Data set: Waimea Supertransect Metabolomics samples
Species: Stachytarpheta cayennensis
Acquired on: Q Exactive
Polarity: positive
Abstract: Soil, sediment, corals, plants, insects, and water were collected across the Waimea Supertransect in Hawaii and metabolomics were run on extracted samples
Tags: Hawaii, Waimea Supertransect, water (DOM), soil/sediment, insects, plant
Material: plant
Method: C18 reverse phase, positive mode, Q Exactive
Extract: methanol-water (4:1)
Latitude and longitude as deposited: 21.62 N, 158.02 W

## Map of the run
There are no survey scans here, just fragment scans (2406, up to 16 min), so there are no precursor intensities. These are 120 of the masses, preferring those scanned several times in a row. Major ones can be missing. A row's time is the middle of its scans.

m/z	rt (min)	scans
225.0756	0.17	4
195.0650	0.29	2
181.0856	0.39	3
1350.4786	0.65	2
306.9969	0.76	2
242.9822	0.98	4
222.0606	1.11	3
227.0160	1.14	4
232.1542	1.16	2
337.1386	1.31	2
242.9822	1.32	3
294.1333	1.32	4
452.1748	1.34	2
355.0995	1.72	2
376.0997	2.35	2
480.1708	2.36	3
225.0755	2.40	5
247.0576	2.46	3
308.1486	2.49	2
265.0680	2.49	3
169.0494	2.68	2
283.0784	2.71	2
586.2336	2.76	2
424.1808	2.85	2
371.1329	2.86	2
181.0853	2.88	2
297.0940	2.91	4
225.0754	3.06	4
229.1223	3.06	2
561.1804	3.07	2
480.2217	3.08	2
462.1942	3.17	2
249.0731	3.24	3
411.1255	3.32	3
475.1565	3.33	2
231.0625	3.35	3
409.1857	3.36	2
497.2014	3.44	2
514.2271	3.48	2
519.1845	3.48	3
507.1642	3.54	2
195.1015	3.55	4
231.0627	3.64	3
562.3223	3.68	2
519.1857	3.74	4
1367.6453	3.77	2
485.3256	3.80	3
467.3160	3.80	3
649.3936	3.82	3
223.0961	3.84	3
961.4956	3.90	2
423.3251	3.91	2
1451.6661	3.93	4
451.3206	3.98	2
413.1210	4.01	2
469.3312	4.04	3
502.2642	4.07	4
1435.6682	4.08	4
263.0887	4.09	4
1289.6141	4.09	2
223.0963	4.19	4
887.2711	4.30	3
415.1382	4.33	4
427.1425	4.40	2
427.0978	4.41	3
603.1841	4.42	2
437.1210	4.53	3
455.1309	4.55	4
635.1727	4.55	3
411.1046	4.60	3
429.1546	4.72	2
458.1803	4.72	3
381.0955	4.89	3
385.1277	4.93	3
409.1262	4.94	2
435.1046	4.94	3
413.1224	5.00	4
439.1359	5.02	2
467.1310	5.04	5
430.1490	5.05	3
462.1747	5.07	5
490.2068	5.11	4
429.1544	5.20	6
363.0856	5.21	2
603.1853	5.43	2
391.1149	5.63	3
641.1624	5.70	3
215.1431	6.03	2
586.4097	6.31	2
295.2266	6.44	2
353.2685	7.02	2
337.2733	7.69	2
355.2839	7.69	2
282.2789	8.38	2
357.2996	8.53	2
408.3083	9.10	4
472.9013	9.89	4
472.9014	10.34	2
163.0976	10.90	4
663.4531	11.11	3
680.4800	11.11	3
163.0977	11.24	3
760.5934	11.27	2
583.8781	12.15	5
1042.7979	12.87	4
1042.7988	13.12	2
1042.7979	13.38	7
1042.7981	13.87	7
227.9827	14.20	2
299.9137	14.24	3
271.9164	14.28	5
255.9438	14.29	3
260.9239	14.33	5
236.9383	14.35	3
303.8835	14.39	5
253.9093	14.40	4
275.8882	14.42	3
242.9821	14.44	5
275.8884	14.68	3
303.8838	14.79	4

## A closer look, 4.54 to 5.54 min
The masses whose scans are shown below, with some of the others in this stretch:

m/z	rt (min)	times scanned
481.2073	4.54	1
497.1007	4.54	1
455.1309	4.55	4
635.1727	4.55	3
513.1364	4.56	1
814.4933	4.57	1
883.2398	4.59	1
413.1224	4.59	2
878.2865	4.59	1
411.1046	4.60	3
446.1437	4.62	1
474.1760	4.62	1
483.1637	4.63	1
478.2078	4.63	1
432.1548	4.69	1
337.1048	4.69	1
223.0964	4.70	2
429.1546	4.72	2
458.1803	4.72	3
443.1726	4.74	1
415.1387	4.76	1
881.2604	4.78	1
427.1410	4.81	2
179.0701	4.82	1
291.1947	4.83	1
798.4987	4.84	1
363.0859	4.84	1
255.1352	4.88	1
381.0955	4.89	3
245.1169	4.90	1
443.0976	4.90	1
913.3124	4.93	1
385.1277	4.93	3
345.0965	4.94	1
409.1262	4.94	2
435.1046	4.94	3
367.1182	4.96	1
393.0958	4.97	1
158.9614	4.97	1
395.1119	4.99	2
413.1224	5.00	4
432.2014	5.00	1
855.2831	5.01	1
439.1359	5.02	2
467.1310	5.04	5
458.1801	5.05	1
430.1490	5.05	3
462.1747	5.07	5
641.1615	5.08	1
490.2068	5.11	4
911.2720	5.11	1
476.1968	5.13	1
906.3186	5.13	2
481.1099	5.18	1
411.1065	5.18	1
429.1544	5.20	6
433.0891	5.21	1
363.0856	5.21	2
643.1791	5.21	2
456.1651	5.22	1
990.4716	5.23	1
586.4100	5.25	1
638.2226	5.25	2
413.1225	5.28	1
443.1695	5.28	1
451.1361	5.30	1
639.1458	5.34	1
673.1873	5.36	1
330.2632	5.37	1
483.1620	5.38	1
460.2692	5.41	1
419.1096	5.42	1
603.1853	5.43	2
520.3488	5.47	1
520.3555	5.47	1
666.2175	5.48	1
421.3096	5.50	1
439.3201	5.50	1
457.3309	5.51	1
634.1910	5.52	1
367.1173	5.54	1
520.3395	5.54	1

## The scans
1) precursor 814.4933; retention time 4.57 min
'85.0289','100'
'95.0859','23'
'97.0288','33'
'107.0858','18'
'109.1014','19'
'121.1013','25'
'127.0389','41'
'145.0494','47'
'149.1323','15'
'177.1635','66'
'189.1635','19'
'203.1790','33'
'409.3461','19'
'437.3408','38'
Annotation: C42H72NO14+; most likely C42H68O14 as [M+NH4]+. No structure assigned. Likely class: Prenol lipids.
Peaks:
437.3408: C30H45O2+
409.3461: C29H45O+
203.1790: C15H23+
189.1635: C14H21+
177.1635: C13H21+
149.1323: C11H17+
145.0494: C6H9O4+
127.0389: C6H7O3+
121.1013: C9H13+
109.1014: C8H13+
107.0858: C8H11+
97.0288: C5H5O2+
95.0859: C7H11+
85.0289: C4H5O2+
Candidates for C42H68O14 [M+NH4]+, with the chance of each:
CC1(C)CCC2(C(=O)OC3OC(CO)C(OC4OC(CO)C(O)C(O)C4O)C(O)C3O)C(O)CC3(C)C(=CCC4C5(C)CCC(O)C(C)(C)C5CCC43C)C2C1 6%
CC1(C)CCC2(C(=O)O)CCC3(C)C(=CCC4C5(C)CCC(OC6OC(CO)C(O)C(O)C6OC6OC(CO)C(O)C(O)C6O)C(C)(CO)C5CCC43C)C2C1 5%
none of these 89%

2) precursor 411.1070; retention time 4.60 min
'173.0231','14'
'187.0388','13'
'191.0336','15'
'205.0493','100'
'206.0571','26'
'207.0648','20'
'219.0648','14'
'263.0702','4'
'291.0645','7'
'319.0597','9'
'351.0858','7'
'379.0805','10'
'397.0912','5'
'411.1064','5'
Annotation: Tentative composition C22H19O8+.
Peaks:
411.1064: precursor
397.0912: C21H17O8+
379.0805: C21H15O7+
351.0858: C20H15O6+
319.0597: C19H11O5+
291.0645: C18H11O4+
263.0702: C17H11O3+
219.0648: C12H11O4+
207.0648: C11H11O4+
206.0571: C11H10O4+•
205.0493: C11H9O4+
191.0336: C10H7O4+
187.0388: C11H7O3+

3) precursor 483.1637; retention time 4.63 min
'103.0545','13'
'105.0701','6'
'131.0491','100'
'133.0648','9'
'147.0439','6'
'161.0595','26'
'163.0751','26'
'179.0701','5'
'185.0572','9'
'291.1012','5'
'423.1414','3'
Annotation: C24H28NaO9+; most likely C24H28O9 as [M+Na]+. No structure assigned. Likely class: Phenols.
Peaks:
291.1012: C19H15O3+
185.0572: C10H10NaO2+
179.0701: C10H11O3+
163.0751: C10H11O2+
161.0595: C10H9O2+
147.0439: C9H7O2+
133.0648: C9H9O+
131.0491: C9H7O+
105.0701: C8H9+
103.0545: C8H7+
Candidates for C24H28O9 [M+Na]+, with the chance of each:
COc1cc(C(O)C(COC(C)=O)Oc2ccc(C=CCOC(C)=O)cc2OC)ccc1O 50%
COc1cc(C(O)C(COC(C)=O)Oc2ccc(C=CCOC(C)=O)cc2)cc(OC)c1O 4%
none of these 46%

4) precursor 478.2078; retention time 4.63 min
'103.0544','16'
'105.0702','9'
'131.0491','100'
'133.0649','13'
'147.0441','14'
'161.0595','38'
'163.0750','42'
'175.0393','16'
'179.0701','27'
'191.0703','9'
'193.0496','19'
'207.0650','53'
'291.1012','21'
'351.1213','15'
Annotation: Comes out with scan 3, and together they fit one molecule, C24H28O9, as [M+Na]+ there and [M+NH4]+ here. [M+NH4]+ of C24H28O9; best candidate, uncertain: COc1cc(C(O)C(COC(C)=O)Oc2ccc(C=CCOC(C)=O)cc2OC)ccc1O.
Peaks:
207.0650: C11H11O4+
193.0496: C10H9O4+
191.0703: C11H11O3+
179.0701: C10H11O3+
175.0393: C10H7O3+
163.0750: C10H11O2+
161.0595: C10H9O2+
147.0441: C9H7O2+
133.0649: C9H9O+
131.0491: C9H7O+
105.0702: C8H9+
103.0544: C8H7+
Candidates for C24H28O9 [M+NH4]+, with the chance of each:
COc1cc(C(O)C(COC(C)=O)Oc2ccc(C=CCOC(C)=O)cc2OC)ccc1O 50%
COc1cc(C(O)C(COC(C)=O)Oc2ccc(C=CCOC(C)=O)cc2)cc(OC)c1O 3%
none of these 47%

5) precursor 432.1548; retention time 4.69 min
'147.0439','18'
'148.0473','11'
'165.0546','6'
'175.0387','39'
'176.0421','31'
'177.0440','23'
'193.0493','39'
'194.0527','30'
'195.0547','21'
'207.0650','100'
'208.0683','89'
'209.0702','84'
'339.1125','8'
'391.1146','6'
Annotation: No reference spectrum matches. No confident formula.

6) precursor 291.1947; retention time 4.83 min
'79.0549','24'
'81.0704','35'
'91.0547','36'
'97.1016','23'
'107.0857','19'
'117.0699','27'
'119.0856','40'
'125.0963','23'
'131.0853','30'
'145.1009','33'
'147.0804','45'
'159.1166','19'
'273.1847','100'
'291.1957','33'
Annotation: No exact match. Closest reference: FA 18:2;O3 ([M+H-2H2O]+ 293.2111), shifted by -2.0157 (-H2). Ion formula C18H27O3+. The formula is firmer than the structure.
Peaks:
291.1957: precursor
273.1847: C18H25O2+
159.1166: C12H15+
147.0804: C10H11O+
145.1009: C11H13+
131.0853: C10H11+
125.0963: C8H13O+
119.0856: C9H11+
117.0699: C9H9+
107.0857: C8H11+
97.1016: C7H13+
91.0547: C7H7+
81.0704: C6H9+
79.0549: C6H7+

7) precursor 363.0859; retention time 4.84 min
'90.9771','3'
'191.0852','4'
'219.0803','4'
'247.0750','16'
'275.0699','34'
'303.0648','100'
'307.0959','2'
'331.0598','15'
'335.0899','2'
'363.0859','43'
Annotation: Tentative composition C21H15O6+.
Peaks:
363.0859: precursor
331.0598: C20H11O5+
303.0648: C19H11O4+
275.0699: C18H11O3+
247.0750: C17H11O2+

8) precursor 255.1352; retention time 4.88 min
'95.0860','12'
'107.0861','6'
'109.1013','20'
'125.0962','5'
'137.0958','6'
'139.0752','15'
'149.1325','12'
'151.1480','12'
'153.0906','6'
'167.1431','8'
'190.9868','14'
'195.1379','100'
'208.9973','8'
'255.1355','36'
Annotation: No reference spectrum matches. No confident formula. Low-mass fragments fit 167.1431 C11H19O+, 151.1480 C11H19+, 149.1325 C11H17+, 137.0958 C9H13O+, 125.0962 C8H13O+, 109.1013 C8H13+, 107.0861 C8H11+, 95.0860 C7H11+.

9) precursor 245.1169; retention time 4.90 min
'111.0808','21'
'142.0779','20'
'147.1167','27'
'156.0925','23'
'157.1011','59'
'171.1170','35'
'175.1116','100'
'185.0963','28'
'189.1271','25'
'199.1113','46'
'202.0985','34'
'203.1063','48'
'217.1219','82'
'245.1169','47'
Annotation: Ion formula C15H17O3+; adduct and structure open. Likely class: Prenol lipids.
Peaks:
245.1169: precursor
217.1219: C14H17O2+
203.1063: C13H15O2+
202.0985: C13H14O2+•
199.1113: C14H15O+
189.1271: C13H17O+
185.0963: C13H13O+
175.1116: C12H15O+
171.1170: C13H15+
157.1011: C12H13+
156.0925: C12H12+•
147.1167: C11H15+
142.0779: C11H10+•
111.0808: C7H11O+

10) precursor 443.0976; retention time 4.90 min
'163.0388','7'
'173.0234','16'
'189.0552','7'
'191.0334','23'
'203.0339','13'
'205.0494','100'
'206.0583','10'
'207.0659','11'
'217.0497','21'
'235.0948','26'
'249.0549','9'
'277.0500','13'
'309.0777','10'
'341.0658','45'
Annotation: Tentative composition C22H19O10+.
Peaks:
341.0658: C18H13O7+
277.0500: C17H9O4+
249.0549: C16H9O3+
217.0497: C12H9O4+
207.0659: C11H11O4+
206.0583: C11H10O4+•
205.0494: C11H9O4+
203.0339: C11H7O4+
191.0334: C10H7O4+
189.0552: C11H9O3+
163.0388: C9H7O3+

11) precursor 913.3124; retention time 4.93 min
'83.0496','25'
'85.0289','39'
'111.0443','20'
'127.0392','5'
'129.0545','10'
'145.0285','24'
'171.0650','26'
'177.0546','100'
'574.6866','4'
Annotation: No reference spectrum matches. No confident formula. Low-mass fragments fit 129.0545 C6H9O3+, 111.0443 C6H7O2+, 85.0289 C4H5O2+, 83.0496 C5H7O+.

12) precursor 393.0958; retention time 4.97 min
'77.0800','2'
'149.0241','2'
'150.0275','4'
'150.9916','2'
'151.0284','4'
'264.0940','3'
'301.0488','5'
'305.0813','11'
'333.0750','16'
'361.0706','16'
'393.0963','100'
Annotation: Tentative composition C20H18NaO7+. This ion alone may not settle the call.
Peaks:
393.0963: precursor
333.0750: C20H13O5+
305.0813: C19H13O4+
149.0241: C8H5O3+

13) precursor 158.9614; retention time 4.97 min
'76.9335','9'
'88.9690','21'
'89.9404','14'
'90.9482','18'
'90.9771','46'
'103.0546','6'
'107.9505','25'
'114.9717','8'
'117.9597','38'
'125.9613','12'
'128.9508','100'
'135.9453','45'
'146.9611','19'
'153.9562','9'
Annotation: Reads as salt cluster ion.

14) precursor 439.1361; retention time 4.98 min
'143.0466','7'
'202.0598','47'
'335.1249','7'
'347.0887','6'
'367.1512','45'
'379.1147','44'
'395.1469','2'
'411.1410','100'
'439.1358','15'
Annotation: C22H24NaO8+; most likely C22H24O8 as [M+Na]+. No structure assigned.
Peaks:
439.1358: precursor
411.1410: C21H24NaO7+
379.1147: C20H20NaO6+
367.1512: C20H24NaO5+
347.0887: C19H16NaO5+
335.1249: C19H20NaO4+
202.0598: C10H11NaO3+•
143.0466: C8H8NaO+

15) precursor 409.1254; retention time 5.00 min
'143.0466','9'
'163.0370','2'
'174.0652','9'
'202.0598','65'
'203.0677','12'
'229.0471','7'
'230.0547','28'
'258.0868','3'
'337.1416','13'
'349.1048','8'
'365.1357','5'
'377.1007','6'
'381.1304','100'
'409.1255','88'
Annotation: C21H22NaO7+; most likely C21H22O7 as [M+Na]+. No structure assigned.
Peaks:
409.1255: precursor
381.1304: C20H22NaO6+
377.1007: C20H18NaO6+
365.1357: C20H22NaO5+
349.1048: C19H18NaO5+
337.1416: C19H22NaO4+
230.0547: C11H11NaO4+•
229.0471: C11H10NaO4+
203.0677: C10H12NaO3+
202.0598: C10H11NaO3+•
143.0466: C8H8NaO+

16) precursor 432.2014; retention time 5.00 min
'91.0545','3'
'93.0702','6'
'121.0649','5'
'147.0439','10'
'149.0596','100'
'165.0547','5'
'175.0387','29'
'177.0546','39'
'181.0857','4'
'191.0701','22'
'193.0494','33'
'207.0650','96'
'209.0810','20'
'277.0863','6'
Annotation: Ion formula C23H30NO7+; adduct and structure open.
Peaks:
209.0810: C11H13O4+
207.0650: C11H11O4+
193.0494: C10H9O4+
191.0701: C11H11O3+
181.0857: C10H13O3+
177.0546: C10H9O3+
175.0387: C10H7O3+
165.0547: C9H9O3+
149.0596: C9H9O2+
147.0439: C9H7O2+
121.0649: C8H9O+
93.0702: C7H9+

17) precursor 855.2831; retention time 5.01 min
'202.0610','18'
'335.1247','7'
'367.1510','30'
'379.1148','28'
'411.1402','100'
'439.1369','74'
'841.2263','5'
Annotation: Elutes with scan 14, and together they fit one molecule, C22H24O8, as [M+Na]+ there and [2M+Na]+ here. The ion is then C44H48NaO16+.
Peaks:
439.1369: C22H24NaO8+
379.1148: C20H20NaO6+
367.1510: C20H24NaO5+
335.1247: C19H20NaO4+
202.0610: C10H11NaO3+•

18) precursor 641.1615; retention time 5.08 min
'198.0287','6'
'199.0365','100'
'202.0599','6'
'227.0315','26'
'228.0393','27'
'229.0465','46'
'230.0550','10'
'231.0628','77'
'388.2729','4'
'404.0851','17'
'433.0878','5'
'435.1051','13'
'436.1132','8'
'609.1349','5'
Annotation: Tentative composition C33H30NaO12+. This ion alone may not settle the call.
Peaks:
435.1051: C22H20NaO8+
231.0628: C11H12NaO4+
229.0465: C11H10NaO4+
228.0393: C11H9NaO4+•
227.0315: C11H8NaO4+
199.0365: C10H8NaO3+

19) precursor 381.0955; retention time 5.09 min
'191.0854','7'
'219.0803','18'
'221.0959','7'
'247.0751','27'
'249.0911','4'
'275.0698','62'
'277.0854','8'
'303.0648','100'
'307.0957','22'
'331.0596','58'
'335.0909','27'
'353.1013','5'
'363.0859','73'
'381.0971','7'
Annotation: Tentative composition C21H17O7+.
Peaks:
381.0971: precursor
363.0859: C21H15O6+
353.1013: C20H17O6+
335.0909: C20H15O5+
331.0596: C20H11O5+
307.0957: C19H15O4+
303.0648: C19H11O4+
277.0854: C18H13O3+
275.0698: C18H11O3+
249.0911: C17H13O2+
247.0751: C17H11O2+
221.0959: C16H13O+
219.0803: C16H11O+
191.0854: C15H11+

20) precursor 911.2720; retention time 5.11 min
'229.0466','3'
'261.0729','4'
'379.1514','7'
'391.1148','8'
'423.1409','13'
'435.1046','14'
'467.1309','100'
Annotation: Tentative composition C46H48NaO18+.
Peaks:
467.1309: C23H24NaO9+
435.1046: C22H20NaO8+
423.1409: C22H24NaO7+
391.1148: C21H20NaO6+
379.1514: C21H24NaO5+

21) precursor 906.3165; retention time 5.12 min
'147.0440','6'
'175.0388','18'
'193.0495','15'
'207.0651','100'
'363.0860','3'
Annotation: Tentative composition C46H52NO18+. This ion alone may not settle the call.
Peaks:
207.0651: C11H11O4+
193.0495: C10H9O4+
175.0388: C10H7O3+
147.0440: C9H7O2+

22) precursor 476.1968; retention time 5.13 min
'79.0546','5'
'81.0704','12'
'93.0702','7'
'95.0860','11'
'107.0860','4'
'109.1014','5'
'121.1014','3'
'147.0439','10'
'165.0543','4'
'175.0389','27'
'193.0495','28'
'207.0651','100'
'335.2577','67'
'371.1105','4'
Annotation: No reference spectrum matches. No confident formula. Low-mass fragments fit 95.0860 C7H11+, 93.0702 C7H9+, 81.0704 C6H9+.

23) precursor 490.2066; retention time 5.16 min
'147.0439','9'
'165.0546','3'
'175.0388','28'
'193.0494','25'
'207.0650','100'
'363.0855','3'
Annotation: Tentative composition C25H32NO9+.
Peaks:
207.0650: C11H11O4+
193.0494: C10H9O4+
175.0388: C10H7O3+
147.0439: C9H7O2+

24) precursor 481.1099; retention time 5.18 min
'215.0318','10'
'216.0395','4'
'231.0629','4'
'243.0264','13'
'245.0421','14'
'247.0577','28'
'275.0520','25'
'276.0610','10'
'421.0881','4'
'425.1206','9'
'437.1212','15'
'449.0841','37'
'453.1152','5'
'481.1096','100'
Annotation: C23H22NaO10+; most likely C23H22O10 as [M+Na]+. No structure assigned.
Peaks:
481.1096: precursor
453.1152: C22H22NaO9+
449.0841: C22H18NaO9+
437.1212: C22H22NaO8+
425.1206: C21H22NaO8+
276.0610: C12H13NaO6+•
275.0520: C12H12NaO6+
247.0577: C11H12NaO5+
245.0421: C11H10NaO5+
243.0264: C11H8NaO5+
231.0629: C11H12NaO4+
215.0318: C10H8NaO4+

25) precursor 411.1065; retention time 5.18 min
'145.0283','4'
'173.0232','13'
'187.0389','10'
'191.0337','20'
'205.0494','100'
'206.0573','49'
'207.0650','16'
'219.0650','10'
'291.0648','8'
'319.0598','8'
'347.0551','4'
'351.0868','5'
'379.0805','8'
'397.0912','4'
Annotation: Tentative composition C22H19O8+.
Peaks:
397.0912: C21H17O8+
379.0805: C21H15O7+
351.0868: C20H15O6+
347.0551: C20H11O6+
319.0598: C19H11O5+
291.0648: C18H11O4+
219.0650: C12H11O4+
207.0650: C11H11O4+
206.0573: C11H10O4+•
205.0494: C11H9O4+
191.0337: C10H7O4+
187.0389: C11H7O3+
145.0283: C9H5O2+

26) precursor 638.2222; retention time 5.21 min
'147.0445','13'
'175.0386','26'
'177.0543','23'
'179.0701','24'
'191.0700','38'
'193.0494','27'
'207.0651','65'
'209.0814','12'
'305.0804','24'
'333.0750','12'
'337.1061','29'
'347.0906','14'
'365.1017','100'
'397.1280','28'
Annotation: C33H36NO12+; most likely C33H32O12 as [M+NH4]+. No structure assigned.
Peaks:
397.1280: C22H21O7+
365.1017: C21H17O6+
347.0906: C21H15O5+
333.0750: C20H13O5+
305.0804: C19H13O4+
209.0814: C11H13O4+
207.0651: C11H11O4+
193.0494: C10H9O4+
191.0700: C11H11O3+
179.0701: C10H11O3+
177.0543: C10H9O3+
175.0386: C10H7O3+
147.0445: C9H7O2+

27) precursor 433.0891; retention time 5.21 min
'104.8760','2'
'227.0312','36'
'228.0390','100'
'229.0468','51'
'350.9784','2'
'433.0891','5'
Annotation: Tentative composition C22H18NaO8+.
Peaks:
433.0891: precursor
229.0468: C11H10NaO4+
228.0390: C11H9NaO4+•
227.0312: C11H8NaO4+

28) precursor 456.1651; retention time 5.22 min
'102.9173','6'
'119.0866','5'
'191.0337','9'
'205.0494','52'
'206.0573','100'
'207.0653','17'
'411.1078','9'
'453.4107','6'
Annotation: Precursor ion composition C24H26NO8+; no structure assigned.
Peaks:
411.1078: C22H19O8+
207.0653: C11H11O4+
206.0573: C11H10O4+•
205.0494: C11H9O4+
191.0337: C10H7O4+
119.0866: C9H11+

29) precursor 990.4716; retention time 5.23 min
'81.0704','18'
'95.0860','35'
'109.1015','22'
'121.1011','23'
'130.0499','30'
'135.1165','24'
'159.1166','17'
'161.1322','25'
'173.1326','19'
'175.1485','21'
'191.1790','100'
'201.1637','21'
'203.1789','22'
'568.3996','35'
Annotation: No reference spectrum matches. No confident formula. Low-mass fragments fit 173.1326 C13H17+, 161.1322 C12H17+, 159.1166 C12H15+, 135.1165 C10H15+, 130.0499 C5H8NO3+, 121.1011 C9H13+, 109.1015 C8H13+, 95.0860 C7H11+, 81.0704 C6H9+.

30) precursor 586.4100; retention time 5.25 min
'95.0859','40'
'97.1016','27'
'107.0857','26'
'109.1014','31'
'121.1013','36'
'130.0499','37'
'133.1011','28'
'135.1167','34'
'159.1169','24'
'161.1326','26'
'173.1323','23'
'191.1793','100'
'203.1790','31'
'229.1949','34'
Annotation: Ion formula C35H56NO6+; adduct and structure open.
Peaks:
229.1949: C17H25+
203.1790: C15H23+
191.1793: C14H23+
173.1323: C13H17+
161.1326: C12H17+
159.1169: C12H15+
135.1167: C10H15+
133.1011: C10H13+
130.0499: C5H8NO3+
121.1013: C9H13+
109.1014: C8H13+
107.0857: C8H11+
97.1016: C7H13+
95.0859: C7H11+

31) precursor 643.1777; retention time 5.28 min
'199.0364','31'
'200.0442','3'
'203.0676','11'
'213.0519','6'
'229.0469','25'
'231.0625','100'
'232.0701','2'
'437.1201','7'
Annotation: Appears at about the same time as scan 26, and together they fit one molecule, C33H32O12, as [M+NH4]+ there and [M+Na]+ here. The ion is then C33H32NaO12+.
Peaks:
437.1201: C22H22NaO8+
231.0625: C11H12NaO4+
229.0469: C11H10NaO4+
213.0519: C11H10NaO3+
203.0676: C10H12NaO3+
199.0364: C10H8NaO3+

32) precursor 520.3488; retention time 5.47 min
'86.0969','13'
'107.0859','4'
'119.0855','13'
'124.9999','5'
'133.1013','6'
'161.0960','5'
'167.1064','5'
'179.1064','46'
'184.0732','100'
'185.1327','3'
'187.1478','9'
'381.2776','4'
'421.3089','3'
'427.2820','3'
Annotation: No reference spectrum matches. No confident formula. Low-mass fragments fit 133.1013 C10H13+, 119.0855 C9H11+, 86.0969 C5H12N+.

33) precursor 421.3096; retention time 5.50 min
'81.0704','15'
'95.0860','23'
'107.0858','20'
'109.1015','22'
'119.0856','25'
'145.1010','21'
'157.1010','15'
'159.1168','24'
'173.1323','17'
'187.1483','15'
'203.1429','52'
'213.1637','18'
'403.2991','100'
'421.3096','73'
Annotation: Ion formula C29H41O2+; adduct and structure open.
Peaks:
421.3096: precursor
403.2991: C29H39O+
213.1637: C16H21+
203.1429: C14H19O+
187.1483: C14H19+
173.1323: C13H17+
159.1168: C12H15+
157.1010: C12H13+
145.1010: C11H13+
119.0856: C9H11+
109.1015: C8H13+
107.0858: C8H11+
95.0860: C7H11+
81.0704: C6H9+

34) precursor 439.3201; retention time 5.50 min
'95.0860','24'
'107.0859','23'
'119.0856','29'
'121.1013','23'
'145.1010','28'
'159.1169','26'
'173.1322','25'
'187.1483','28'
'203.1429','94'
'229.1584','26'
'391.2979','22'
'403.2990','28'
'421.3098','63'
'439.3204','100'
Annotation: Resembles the [M+H-H2O]+ spectrum of 9-acetyl-17-hydroxy-10,14-dimethyl-20-oxahexacyclo[11.9.0.0<2,10>.0<4,9>.0<14, 19>.0<19,21>]docosane (CC(=O)C12CCCCC1CC1C3CC4OC45CC(O)CCC5(C)C3CCC12C, m/z 369.2788); the precursor differs by +C4H6O. Ion formula C29H43O3+. The scaffold is a hypothesis.
Peaks:
439.3204: precursor
421.3098: C29H41O2+
403.2990: C29H39O+
229.1584: C16H21O+
203.1429: C14H19O+
187.1483: C14H19+
173.1322: C13H17+
159.1169: C12H15+
145.1010: C11H13+
121.1013: C9H13+
119.0856: C9H11+
107.0859: C8H11+
95.0860: C7H11+

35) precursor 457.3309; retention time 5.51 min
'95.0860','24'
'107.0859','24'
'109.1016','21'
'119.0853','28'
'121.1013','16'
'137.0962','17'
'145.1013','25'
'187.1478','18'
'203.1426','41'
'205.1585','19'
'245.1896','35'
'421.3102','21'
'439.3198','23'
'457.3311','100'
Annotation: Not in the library, but it fragments like 9-acetyl-17-hydroxy-10,14-dimethyl-20-oxahexacyclo[11.9.0.0<2,10>.0<4,9>.0<14, 19>.0<19,21>]docosane (CC(=O)C12CCCCC1CC1C3CC4OC45CC(O)CCC5(C)C3CCC12C) offset by +70.0419 = +C4H6O. Formula C29H44O4, [M+H]+. The scaffold is a hypothesis.
Peaks:
457.3311: precursor
439.3198: C29H43O3+
421.3102: C29H41O2+
245.1896: C17H25O+
205.1585: C14H21O+
203.1426: C14H19O+
187.1478: C14H19+
145.1013: C11H13+
137.0962: C9H13O+
121.1013: C9H13+
119.0853: C9H11+
109.1016: C8H13+
107.0859: C8H11+
95.0860: C7H11+

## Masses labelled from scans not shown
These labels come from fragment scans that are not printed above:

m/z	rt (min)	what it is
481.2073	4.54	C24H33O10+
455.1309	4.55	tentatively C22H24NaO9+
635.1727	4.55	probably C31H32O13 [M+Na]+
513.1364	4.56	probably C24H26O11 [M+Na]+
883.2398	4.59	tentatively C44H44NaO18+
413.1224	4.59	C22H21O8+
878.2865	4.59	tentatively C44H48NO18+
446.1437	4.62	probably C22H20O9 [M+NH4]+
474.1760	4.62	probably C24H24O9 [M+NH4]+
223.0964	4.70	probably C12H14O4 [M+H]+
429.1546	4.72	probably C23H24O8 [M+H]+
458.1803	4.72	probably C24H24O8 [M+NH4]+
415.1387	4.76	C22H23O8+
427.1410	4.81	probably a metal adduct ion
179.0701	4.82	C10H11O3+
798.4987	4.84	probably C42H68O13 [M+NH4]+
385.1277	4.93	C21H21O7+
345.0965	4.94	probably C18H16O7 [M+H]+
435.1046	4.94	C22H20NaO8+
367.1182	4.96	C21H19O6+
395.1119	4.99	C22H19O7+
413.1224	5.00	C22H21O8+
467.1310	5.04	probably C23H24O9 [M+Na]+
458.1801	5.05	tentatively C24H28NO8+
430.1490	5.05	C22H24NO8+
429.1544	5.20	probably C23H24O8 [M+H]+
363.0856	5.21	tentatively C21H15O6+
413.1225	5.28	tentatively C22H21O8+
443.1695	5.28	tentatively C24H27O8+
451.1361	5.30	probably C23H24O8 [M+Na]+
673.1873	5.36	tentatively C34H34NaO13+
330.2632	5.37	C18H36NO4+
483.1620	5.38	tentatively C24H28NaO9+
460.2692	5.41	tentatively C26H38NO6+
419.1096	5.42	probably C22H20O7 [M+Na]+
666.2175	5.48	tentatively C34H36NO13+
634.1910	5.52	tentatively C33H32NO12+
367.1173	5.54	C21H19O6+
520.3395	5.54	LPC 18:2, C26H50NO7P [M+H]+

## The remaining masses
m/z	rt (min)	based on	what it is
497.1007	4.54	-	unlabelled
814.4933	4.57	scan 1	probably C42H68O14 [M+NH4]+
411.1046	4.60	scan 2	tentatively C22H19O8+
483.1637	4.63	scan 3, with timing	probably [M+Na]+ of the molecule that gives 478.2078 (C24H28O9)
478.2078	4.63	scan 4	tentatively COc1cc(C(O)C(COC(C)=O)Oc2ccc(C=CCOC(C)=O)cc2OC)ccc1O, C24H28O9 [M+NH4]+
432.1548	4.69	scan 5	unlabelled
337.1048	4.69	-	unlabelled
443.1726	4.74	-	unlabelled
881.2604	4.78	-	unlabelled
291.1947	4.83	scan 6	C18H27O3+
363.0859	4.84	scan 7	tentatively C21H15O6+
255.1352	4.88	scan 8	unlabelled
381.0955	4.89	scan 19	tentatively C21H17O7+
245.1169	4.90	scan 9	C15H17O3+
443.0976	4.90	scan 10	tentatively C22H19O10+
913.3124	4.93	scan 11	unlabelled
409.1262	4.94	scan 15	probably C21H22O7 [M+Na]+
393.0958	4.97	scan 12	tentatively C20H18NaO7+
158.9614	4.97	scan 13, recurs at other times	probably a salt cluster ion (perhaps background, or a peak's tail)
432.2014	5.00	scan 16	C23H30NO7+
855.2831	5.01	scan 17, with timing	probably [2M+Na]+ of the molecule that gives 439.1359 (C22H24O8)
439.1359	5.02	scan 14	probably C22H24O8 [M+Na]+
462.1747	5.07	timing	probably [M+NH4]+ of the molecule that gives 467.1310 (C23H24O9)
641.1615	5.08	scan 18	tentatively C33H30NaO12+
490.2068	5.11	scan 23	tentatively C25H32NO9+
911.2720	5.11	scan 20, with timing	probably [2M+Na]+ of the molecule that gives 467.1310 (C23H24O9)
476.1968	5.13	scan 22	unlabelled
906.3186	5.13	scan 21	tentatively C46H52NO18+
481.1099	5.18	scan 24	probably C23H22O10 [M+Na]+
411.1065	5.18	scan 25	tentatively C22H19O8+
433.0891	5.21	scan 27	tentatively C22H18NaO8+
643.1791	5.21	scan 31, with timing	probably [M+Na]+ of the molecule that gives 638.2226 (C33H32O12)
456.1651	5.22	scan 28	C24H26NO8+
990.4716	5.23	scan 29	unlabelled
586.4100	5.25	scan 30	C35H56NO6+
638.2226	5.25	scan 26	probably C33H32O12 [M+NH4]+
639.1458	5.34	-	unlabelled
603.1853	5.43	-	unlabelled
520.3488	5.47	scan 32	unlabelled
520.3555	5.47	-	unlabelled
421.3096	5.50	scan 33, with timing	probably [M+H-2H2O]+ of the molecule that gives 457.3309 (C29H44O4)
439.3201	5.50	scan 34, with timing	probably [M+H-H2O]+ of the molecule that gives 457.3309 (C29H44O4)
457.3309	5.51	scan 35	probably C29H44O4 [M+H]+

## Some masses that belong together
- At 4.63 min, 2 masses probably come from one molecule, tentatively COc1cc(C(O)C(COC(C)=O)Oc2ccc(C=CCOC(C)=O)cc2OC)ccc1O (C24H28O9): 478.2078 [M+NH4]+ and 483.1637 [M+Na]+.
- At 5.02 min, 2 masses probably come from one molecule, C22H24O8: 439.1359 [M+Na]+ and 855.2831 [2M+Na]+.
- At 5.04 min, 3 masses probably come from one molecule, C23H24O9: 467.1310 [M+Na]+, 462.1747 [M+NH4]+ and 911.2720 [2M+Na]+.
- At 5.25 min, 2 masses probably come from one molecule, C33H32O12: 638.2226 [M+NH4]+ and 643.1791 [M+Na]+.
- At 5.51 min, 3 masses probably come from one molecule, C29H44O4: 457.3309 [M+H]+, 439.3201 [M+H-H2O]+ and 421.3096 [M+H-2H2O]+.